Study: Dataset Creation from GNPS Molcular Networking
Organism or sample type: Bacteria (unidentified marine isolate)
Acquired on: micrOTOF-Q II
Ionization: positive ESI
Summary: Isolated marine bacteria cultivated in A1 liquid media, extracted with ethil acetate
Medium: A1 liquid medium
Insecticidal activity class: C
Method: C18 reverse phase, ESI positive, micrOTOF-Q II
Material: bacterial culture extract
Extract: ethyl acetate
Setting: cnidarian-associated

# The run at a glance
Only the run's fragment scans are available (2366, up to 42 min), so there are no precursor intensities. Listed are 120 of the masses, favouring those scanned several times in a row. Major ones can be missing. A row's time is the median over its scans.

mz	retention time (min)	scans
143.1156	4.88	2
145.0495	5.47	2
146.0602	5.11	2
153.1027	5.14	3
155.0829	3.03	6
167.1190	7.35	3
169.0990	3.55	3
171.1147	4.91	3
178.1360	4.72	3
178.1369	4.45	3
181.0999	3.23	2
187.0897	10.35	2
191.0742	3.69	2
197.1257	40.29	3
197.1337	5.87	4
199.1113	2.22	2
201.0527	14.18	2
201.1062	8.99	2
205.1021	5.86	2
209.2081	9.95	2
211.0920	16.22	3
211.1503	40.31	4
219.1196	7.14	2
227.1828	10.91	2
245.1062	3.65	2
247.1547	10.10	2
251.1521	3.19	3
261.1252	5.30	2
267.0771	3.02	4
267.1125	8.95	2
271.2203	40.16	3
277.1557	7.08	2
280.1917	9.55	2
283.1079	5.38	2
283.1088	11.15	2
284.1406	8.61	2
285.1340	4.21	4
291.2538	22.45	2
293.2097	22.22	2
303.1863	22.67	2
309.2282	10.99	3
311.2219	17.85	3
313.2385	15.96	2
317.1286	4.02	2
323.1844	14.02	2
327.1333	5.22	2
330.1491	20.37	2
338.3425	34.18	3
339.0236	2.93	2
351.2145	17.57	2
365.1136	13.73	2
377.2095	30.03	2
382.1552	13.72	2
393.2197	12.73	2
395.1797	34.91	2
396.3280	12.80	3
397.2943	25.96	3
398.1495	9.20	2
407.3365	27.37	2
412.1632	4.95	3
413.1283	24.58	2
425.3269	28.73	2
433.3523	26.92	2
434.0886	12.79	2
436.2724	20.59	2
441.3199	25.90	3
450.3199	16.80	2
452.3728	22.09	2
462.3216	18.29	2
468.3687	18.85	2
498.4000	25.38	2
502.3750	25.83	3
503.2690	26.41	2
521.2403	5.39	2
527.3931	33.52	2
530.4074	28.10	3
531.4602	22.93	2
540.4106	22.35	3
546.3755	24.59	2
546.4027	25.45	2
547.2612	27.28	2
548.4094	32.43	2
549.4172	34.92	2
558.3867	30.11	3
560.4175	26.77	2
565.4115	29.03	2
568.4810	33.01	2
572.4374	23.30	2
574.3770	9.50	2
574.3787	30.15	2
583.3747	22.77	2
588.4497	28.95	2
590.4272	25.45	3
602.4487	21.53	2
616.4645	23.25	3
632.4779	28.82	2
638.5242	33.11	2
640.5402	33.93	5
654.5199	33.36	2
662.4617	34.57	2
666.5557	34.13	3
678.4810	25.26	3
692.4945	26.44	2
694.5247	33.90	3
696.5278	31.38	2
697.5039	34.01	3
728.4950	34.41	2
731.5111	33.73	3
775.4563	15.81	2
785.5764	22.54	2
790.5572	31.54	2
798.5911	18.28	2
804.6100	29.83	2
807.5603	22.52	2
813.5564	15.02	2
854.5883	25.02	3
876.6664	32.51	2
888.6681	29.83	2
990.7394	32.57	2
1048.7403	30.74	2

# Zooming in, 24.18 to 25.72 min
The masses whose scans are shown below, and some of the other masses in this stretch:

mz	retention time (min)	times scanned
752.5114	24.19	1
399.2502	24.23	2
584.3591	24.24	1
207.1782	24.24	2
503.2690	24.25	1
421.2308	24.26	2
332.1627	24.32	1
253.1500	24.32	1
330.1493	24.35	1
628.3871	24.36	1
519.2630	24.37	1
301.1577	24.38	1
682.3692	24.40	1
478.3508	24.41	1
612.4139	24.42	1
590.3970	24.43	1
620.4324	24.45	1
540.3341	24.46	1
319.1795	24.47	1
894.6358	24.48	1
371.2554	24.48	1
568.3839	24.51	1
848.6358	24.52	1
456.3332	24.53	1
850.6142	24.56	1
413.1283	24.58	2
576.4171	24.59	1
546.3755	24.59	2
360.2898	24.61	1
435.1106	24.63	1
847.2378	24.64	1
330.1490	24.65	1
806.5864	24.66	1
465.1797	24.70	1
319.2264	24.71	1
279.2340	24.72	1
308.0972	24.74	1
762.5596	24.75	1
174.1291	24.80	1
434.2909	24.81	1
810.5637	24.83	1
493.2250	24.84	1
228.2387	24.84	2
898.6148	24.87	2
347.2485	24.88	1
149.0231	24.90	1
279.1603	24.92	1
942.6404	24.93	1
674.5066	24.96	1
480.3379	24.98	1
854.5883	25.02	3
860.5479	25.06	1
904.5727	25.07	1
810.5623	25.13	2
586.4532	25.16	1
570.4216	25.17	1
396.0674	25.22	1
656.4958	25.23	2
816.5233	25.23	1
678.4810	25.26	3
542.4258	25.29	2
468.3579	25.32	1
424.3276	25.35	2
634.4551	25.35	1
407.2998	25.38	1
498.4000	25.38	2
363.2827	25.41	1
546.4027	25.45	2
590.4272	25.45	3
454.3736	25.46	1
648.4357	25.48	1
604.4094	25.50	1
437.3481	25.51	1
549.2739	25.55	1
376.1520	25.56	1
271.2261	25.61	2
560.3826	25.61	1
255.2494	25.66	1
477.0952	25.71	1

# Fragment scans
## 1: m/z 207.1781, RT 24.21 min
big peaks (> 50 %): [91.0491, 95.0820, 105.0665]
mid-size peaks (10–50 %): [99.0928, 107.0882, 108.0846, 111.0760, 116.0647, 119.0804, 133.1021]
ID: Unknown.

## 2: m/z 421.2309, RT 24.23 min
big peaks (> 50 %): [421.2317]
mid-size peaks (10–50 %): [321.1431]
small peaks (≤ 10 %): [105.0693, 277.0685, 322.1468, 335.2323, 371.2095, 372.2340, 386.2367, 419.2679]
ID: [M+Na]+ of C18H39O7P; a weak lead is Tri(butoxyethyl)phosphate, CCCCOCCOP(=O)(OCCOCCCC)OCCOCCCC or something close to it. Another ion of the same compound would help confirm this. Confidence 0.68.
Annotated peaks: 421.2317 C18H39NaO7P+ (precursor) | 335.2323 C17H36O4P+ loss of CH3NaO3 | 321.1431 C12H27NaO6P+ | 105.0693 C8H9+

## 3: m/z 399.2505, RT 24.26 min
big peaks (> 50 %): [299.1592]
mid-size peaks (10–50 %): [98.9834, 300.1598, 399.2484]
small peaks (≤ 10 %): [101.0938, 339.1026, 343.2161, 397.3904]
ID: Elutes with scan 2, and together they fit one molecule, C18H39O7P, as [M+Na]+ there and [M+H]+ here. [M+H]+ of C18H39O7P; a weak lead is Tri(butoxyethyl)phosphate, CCCCOCCOP(=O)(OCCOCCCC)OCCOCCCC or something close to it. Confidence 0.58. Likely class: Organic phosphoric acids and derivatives.
Ranked candidates for C18H39O7P [M+H]+: Tri(butoxyethyl)phosphate, CCCCOC(C)OP(=O)(OC(C)OCCCC)OC(C)OCCCC: 40% | tris[1-(2-methylpropoxy)ethyl] phosphate, CC(C)COC(C)OP(=O)(OC(C)OCC(C)C)OC(C)OCC(C)C: 10% | none of these: 50%
Annotated peaks: 399.2484 C18H40O7P+ (precursor) | 299.1592 C12H28O6P+ | 98.9834 H4O4P+

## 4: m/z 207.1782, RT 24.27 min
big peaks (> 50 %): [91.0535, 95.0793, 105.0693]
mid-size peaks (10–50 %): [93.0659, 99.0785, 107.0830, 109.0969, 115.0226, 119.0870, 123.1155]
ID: No confident match or formula.

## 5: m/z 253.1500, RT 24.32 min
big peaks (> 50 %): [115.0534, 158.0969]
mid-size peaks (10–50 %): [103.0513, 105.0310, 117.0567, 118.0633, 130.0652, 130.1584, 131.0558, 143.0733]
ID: By mass alone: 130.1584 C8H20N+.

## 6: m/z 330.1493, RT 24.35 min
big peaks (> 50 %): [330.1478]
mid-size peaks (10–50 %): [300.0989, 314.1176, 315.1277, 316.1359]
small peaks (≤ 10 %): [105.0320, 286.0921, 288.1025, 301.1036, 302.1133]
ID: C22H20NO2+; most likely C22H19NO2 as [M+H]+. No structure assigned.

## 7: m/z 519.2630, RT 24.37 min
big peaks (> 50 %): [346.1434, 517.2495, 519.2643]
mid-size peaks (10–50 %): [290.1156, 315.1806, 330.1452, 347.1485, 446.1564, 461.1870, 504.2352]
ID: Tentative formulas, best first: C34H35N2O3+ 0.11.

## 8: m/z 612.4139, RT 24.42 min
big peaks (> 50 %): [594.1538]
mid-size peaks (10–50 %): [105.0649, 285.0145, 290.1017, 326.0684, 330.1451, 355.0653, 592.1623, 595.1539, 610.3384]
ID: By mass alone: 105.0649 C3H9N2O2+.

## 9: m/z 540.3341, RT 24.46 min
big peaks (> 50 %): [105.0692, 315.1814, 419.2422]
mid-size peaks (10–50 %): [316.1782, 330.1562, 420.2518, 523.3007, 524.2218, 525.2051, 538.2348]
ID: Neutral losses: NH3 to 523.3007. By mass alone: 105.0692 C8H9+.

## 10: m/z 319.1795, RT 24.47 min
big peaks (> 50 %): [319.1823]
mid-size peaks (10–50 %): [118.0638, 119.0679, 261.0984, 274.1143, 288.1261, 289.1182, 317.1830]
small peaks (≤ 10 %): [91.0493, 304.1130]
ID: By mass alone: 118.0638 C8H8N+.

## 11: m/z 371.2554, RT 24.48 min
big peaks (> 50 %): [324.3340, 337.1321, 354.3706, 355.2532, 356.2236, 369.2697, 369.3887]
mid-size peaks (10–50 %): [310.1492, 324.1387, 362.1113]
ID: No confident match or formula.

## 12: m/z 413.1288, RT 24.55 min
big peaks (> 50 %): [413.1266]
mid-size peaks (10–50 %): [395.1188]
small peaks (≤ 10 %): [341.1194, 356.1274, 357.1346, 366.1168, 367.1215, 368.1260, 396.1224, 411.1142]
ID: Formula C15H15F3N8O3 ([M+H]+), rings plus double bonds: 11. No structure assigned.
Annotated peaks: 413.1266 C15H16F3N8O3+ (precursor) | 395.1188 C15H14F3N8O2+ loss of H2O | 368.1260 C14H16F2N7O3+ loss of CFN | 367.1215 C14H14F3N8O+ loss of CH2O2 | 356.1274 C13H16F2N7O3+ loss of C2FN

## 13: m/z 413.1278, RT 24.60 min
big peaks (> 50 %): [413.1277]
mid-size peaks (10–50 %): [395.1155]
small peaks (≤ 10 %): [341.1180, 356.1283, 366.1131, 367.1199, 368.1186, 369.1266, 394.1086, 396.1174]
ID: Tentative composition C28H17N2O2+. Confidence 0.51.
Annotated peaks: 413.1277 C28H17N2O2+ (precursor) | 395.1155 C28H15N2O+ loss of H2O | 367.1199 C27H15N2+ loss of CH2O2 | 366.1131 C27H14N2+• | 356.1283 C26H16N2+• | 341.1180 C26H15N+•

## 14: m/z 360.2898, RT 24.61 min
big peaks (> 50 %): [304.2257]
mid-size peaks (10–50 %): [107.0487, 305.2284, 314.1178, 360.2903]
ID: Neutral losses: C4H8 to 304.2257. Tentative formulas, best first: C23H38NO2+ 0.48.

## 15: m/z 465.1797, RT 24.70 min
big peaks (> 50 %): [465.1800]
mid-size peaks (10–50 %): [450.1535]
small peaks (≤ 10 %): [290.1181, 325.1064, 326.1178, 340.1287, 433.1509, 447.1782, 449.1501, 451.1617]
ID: Neutral losses: CH4O to 433.1509.

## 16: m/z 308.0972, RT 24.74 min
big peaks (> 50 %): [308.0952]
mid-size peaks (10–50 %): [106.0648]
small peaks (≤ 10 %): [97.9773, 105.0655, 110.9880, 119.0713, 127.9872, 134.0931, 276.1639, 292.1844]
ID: By mass alone: 106.0648 C7H8N+.

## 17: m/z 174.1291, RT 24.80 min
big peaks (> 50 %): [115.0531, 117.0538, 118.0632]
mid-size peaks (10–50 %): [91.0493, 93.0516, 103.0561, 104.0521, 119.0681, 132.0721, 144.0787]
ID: Not annotated.

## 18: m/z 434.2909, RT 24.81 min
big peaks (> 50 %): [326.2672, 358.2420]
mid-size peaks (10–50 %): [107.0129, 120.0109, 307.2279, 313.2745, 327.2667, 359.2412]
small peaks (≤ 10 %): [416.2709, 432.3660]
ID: Composition C25H40NO5+; not identified further.

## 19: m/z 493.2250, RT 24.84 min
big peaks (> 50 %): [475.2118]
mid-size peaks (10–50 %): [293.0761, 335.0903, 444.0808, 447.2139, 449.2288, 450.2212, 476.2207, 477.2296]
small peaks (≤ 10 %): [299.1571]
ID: Tentative composition C29H33O7+. Confidence 0.57.
Annotated peaks: 475.2118 C29H31O6+ loss of H2O | 449.2288 C28H33O5+ loss of CO2 | 447.2139 C28H31O5+ loss of CH2O2 | 335.0903 C20H15O5+

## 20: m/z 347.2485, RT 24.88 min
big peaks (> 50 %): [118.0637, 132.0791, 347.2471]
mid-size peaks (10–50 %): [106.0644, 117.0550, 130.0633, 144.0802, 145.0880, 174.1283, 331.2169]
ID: The ion at 174.1283 would be the monomer if this is a proton-bound dimer. By mass alone: 144.0802 C10H10N+, 117.0550 C5H9O3+, 106.0644 C7H8N+.

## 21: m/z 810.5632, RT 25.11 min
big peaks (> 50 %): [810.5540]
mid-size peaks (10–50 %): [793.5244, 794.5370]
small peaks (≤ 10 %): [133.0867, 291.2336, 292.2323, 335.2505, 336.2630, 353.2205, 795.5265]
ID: Tentative composition C41H80NO14+. Confidence 0.89.
Annotated peaks: 810.5540 C41H80NO14+ (precursor) | 793.5244 C41H77O14+ loss of NH3

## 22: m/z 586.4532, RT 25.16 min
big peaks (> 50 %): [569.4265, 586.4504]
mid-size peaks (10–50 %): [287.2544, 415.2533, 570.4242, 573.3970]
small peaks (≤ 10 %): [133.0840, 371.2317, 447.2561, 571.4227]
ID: C29H64NO10+; most likely C29H60O10 as [M+NH4]+. No structure assigned. Confidence 0.81.
Ranked candidates for C29H60O10 [M+NH4]+: CCCCCCCCCCCOCCOCCOCCOCCOCCOCCOCCOCCOCCO: 49% | none of these: 51%
Annotated peaks: 586.4504 C29H64NO10+ (precursor) | 569.4265 C29H61O10+ loss of NH3 | 415.2533 C18H39O10+

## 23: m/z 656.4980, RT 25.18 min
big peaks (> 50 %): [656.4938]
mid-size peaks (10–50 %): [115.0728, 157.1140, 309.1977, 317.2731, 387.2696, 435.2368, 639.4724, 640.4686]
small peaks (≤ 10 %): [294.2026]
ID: Tentative formulas, best first: C39H66N3O5+ 0.23.

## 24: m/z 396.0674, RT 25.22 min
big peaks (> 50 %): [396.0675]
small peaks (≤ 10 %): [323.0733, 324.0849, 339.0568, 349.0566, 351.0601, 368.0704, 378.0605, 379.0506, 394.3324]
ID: Neutral losses: CO to 368.0704.

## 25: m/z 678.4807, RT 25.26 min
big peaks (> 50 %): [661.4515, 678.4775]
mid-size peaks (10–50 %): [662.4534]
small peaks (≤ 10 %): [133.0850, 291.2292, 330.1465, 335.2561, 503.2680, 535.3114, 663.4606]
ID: C35H68NO11+; most likely C35H64O11 as [M+NH4]+. No structure assigned. Confidence 0.92.
Ranked candidates for C35H64O11 [M+NH4]+: CCCCCCCCCc1ccc(OCCOCCOCCOCCOCCOCCOCCOCCOCCOCCO)cc1: 49% | CC(C)CCCCCCc1ccc(OCCOCCOCCOCCOCCOCCOCCOCCOCCOCCO)cc1: 4% | CCCCCCCCCc1ccccc1OCCOCCOCCOCCOCCOCCOCCOCCOCCOCCO: 4% | CC(C)C(C)CC(C)(C)c1ccc(OCCOCCOCCOCCOCCOCCOCCOCCOCCOCCO)cc1: 4% | CCCCCCC(C)(C)c1ccc(OCCOCCOCCOCCOCCOCCOCCOCCOCCOCCO)cc1: 4% | none of these: 35%
Annotated peaks: 678.4775 C35H68NO11+ (precursor) | 661.4515 C35H65O11+ loss of NH3 | 535.3114 C26H47O11+ | 335.2561 C21H35O3+ | 291.2292 C19H31O2+ | 133.0850 C6H13O3+

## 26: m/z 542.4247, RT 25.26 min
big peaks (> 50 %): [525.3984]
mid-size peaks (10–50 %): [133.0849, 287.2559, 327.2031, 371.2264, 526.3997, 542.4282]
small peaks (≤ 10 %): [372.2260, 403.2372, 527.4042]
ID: C27H60NO9+; most likely C27H56O9 as [M+NH4]+. No structure assigned. Confidence 0.72.
Ranked candidates for C27H56O9 [M+NH4]+: CCCCCCCCCCCOCCOCCOCCOCCOCCOCCOCCOCCO: 49% | none of these: 51%
Annotated peaks: 542.4282 C27H60NO9+ (precursor) | 525.3984 C27H57O9+ loss of NH3 | 371.2264 C16H35O9+ | 287.2559 C17H35O3+ | 133.0849 C6H13O3+

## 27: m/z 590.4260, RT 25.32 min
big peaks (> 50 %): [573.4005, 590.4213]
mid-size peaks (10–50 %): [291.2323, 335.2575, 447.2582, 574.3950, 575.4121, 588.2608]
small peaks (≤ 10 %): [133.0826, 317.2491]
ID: Tentative composition C31H60NO9+. Confidence 0.57.
Annotated peaks: 590.4213 C31H60NO9+ (precursor) | 574.3950 C30H56NO9+ loss of CH4 | 573.4005 C31H57O9+ loss of NH3 | 447.2582 C22H39O9+ | 291.2323 C19H31O2+

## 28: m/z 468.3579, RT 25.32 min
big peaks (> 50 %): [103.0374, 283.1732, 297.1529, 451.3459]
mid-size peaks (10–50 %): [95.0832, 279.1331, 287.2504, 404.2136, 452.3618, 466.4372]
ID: Not annotated.

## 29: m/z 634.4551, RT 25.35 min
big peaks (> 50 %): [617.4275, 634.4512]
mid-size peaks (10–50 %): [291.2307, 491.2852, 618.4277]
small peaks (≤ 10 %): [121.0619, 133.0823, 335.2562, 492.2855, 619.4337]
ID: Tentative composition C33H64NO10+. The call may need more than this one scan.

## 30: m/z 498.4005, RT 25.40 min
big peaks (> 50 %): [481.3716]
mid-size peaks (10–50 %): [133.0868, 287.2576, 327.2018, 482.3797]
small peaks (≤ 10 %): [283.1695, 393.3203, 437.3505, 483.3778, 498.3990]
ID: Neutral losses: NH3 to 481.3716.

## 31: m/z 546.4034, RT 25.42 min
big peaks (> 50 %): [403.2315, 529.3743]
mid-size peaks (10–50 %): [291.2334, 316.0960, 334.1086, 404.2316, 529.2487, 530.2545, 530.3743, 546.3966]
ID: Tentative composition C29H56NO8+. This scan alone may not settle the call.

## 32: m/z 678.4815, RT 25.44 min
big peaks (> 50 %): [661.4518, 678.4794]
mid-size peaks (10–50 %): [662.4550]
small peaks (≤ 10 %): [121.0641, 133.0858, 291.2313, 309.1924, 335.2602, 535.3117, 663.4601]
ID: C35H68NO11+; most likely C35H64O11 as [M+NH4]+. No structure assigned. Confidence 0.93.
Ranked candidates for C35H64O11 [M+NH4]+: CCCCCCCCCc1ccc(OCCOCCOCCOCCOCCOCCOCCOCCOCCOCCO)cc1: 49% | CC(C)CCCCCCc1ccc(OCCOCCOCCOCCOCCOCCOCCOCCOCCOCCO)cc1: 4% | CCCCCCCCCc1ccccc1OCCOCCOCCOCCOCCOCCOCCOCCOCCOCCO: 4% | CC(C)C(C)CC(C)(C)c1ccc(OCCOCCOCCOCCOCCOCCOCCOCCOCCOCCO)cc1: 4% | CCCCCCC(C)(C)c1ccc(OCCOCCOCCOCCOCCOCCOCCOCCOCCOCCO)cc1: 4% | none of these: 35%
Annotated peaks: 678.4794 C35H68NO11+ (precursor) | 661.4518 C35H65O11+ loss of NH3 | 535.3117 C26H47O11+ | 291.2313 C19H31O2+ | 133.0858 C6H13O3+ | 121.0641 C8H9O+

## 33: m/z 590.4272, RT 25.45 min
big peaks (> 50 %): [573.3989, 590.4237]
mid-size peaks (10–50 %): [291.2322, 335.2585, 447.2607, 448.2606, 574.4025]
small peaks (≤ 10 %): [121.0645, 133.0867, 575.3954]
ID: Tentative composition C31H60NO9+. Confidence 0.57.
Ranked candidates for C31H56O9 [M+NH4]+: CCCCCCCCCc1ccc(OCCOCCOCCOCCOCCOCCOCCOCCO)cc1: 13% | CCCCCCC(C)(C)c1ccc(OCCOCCOCCOCCOCCOCCOCCOCCO)cc1: 7% | none of these: 80%
Annotated peaks: 590.4237 C31H60NO9+ (precursor) | 573.3989 C31H57O9+ loss of NH3 | 291.2322 C19H31O2+ | 121.0645 C8H9O+

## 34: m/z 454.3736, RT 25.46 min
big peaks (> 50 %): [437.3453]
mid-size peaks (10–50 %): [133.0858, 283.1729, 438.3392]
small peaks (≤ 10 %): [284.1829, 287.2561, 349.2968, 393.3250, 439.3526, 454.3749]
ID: C23H52NO7+; most likely C23H48O7 as [M+NH4]+. No structure assigned. This scan alone may not settle the call. Confidence 0.76.
Ranked candidates for C23H48O7 [M+NH4]+: CCCCCCCCCCCOCCOCCOCCOCCOCCOCCO: 36% | none of these: 64%
Annotated peaks: 454.3749 C23H52NO7+ (precursor) | 438.3392 C22H48NO7+ loss of CH4 | 437.3453 C23H49O7+ loss of NH3 | 283.1729 C12H27O7+ | 133.0858 C6H13O3+

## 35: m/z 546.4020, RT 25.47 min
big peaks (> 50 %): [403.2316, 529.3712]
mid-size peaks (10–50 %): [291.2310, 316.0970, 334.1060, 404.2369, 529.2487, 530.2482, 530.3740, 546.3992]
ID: Composition C29H56NO8+; not identified further. This scan alone may not settle the call.

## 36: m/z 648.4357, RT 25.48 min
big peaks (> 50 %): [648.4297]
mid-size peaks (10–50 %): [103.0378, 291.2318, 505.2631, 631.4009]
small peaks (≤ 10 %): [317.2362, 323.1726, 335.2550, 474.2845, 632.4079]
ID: Neutral losses: NH3 to 631.4009. By mass alone: 103.0378 C4H7O3+.

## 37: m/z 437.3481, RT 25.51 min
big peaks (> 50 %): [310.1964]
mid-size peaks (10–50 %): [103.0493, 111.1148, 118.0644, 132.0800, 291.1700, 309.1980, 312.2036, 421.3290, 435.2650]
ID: Comes out with scan 34, and the two masses fit one molecule, C23H48O7, as [M+NH4]+ there and [M+H]+ here. From this scan alone: By mass alone: 132.0800 C9H10N+, 118.0644 C8H8N+, 103.0493 C3H7N2O2+.

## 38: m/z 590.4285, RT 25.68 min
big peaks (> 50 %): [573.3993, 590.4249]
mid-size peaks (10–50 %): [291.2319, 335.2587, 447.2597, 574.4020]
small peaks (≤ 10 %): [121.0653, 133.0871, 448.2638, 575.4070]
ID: Tentative composition C31H60NO9+. Confidence 0.57.
Ranked candidates for C31H56O9 [M+NH4]+: CCCCCCCCCc1ccc(OCCOCCOCCOCCOCCOCCOCCOCCO)cc1: 13% | CCCCCCC(C)(C)c1ccc(OCCOCCOCCOCCOCCOCCOCCOCCO)cc1: 7% | none of these: 80%
Annotated peaks: 590.4249 C31H60NO9+ (precursor) | 573.3993 C31H57O9+ loss of NH3 | 447.2597 C22H39O9+ | 291.2319 C19H31O2+

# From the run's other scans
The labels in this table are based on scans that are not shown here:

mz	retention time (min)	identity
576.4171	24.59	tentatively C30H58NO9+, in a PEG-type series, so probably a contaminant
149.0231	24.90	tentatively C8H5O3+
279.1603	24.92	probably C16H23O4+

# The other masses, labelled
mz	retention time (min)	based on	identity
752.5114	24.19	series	likely a PEG-type polymer or detergent, in a series with steps of C2H4O
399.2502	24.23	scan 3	tentatively Tri(butoxyethyl)phosphate or an isomer, C18H39O7P [M+H]+, usually a lab contaminant
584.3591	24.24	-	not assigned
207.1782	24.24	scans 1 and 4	not assigned
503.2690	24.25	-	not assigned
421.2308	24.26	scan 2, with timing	probably [M+Na]+ of the molecule that gives 399.2502 (tentatively Tri(butoxyethyl)phosphate or an isomer), usually a lab contaminant
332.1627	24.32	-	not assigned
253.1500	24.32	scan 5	not assigned
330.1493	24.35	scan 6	probably C22H19NO2 [M+H]+
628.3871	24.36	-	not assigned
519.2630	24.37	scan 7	not assigned
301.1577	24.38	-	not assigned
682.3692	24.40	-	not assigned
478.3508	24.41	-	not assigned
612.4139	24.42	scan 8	not assigned
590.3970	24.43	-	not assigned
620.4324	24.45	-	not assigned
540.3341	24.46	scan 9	not assigned
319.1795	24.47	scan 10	not assigned
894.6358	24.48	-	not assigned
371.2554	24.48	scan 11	not assigned
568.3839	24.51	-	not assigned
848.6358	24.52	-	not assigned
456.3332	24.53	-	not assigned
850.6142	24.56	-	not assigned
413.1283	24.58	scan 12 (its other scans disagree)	probably C15H15F3N8O3 [M+H]+
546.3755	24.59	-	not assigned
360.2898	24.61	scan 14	not assigned
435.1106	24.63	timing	probably [M+Na]+ of the molecule that gives 413.1283 (C15H15F3N8O3)
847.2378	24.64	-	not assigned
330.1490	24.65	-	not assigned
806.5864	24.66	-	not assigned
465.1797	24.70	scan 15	not assigned
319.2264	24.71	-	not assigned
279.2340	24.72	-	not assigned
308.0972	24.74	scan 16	not assigned
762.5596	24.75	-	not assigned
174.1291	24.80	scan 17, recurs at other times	not assigned (perhaps background, or a peak's tail)
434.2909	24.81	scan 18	probably C25H40NO5+
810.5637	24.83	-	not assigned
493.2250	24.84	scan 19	tentatively C29H33O7+
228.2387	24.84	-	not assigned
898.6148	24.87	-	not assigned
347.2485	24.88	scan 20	not assigned
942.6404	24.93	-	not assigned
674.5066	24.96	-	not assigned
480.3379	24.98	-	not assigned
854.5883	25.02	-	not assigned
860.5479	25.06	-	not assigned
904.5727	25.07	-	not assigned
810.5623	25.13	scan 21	tentatively C41H80NO14+
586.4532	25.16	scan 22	probably C29H60O10 [M+NH4]+
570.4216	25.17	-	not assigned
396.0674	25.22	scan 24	not assigned
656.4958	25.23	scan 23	not assigned
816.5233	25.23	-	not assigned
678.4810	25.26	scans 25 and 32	probably C35H64O11 [M+NH4]+
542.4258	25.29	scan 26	probably C27H56O9 [M+NH4]+
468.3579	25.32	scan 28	not assigned
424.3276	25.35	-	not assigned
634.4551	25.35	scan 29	tentatively C33H64NO10+
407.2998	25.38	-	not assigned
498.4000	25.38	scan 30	not assigned
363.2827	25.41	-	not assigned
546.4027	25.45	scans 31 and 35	tentatively C29H56NO8+
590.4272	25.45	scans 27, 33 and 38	tentatively C31H60NO9+
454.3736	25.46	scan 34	probably C23H48O7 [M+NH4]+
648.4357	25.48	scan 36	not assigned
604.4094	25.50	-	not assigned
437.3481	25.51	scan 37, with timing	probably [M+H]+ of the molecule that gives 454.3736 (C23H48O7)
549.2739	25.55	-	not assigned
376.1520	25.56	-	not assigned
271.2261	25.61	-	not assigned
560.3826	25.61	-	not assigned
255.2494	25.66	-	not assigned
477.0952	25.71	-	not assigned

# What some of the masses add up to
- At 24.23 min, 2 masses probably come from one molecule, tentatively Tri(butoxyethyl)phosphate or an isomer (C18H39O7P), usually a lab contaminant: 399.2502 [M+H]+ and 421.2308 [M+Na]+.
- At 24.58 min, 2 masses probably come from one molecule, C15H15F3N8O3: 413.1283 [M+H]+ and 435.1106 [M+Na]+.
- At 25.46 min, 2 masses probably come from one molecule, C23H48O7: 454.3736 [M+NH4]+ and 437.3481 [M+H]+.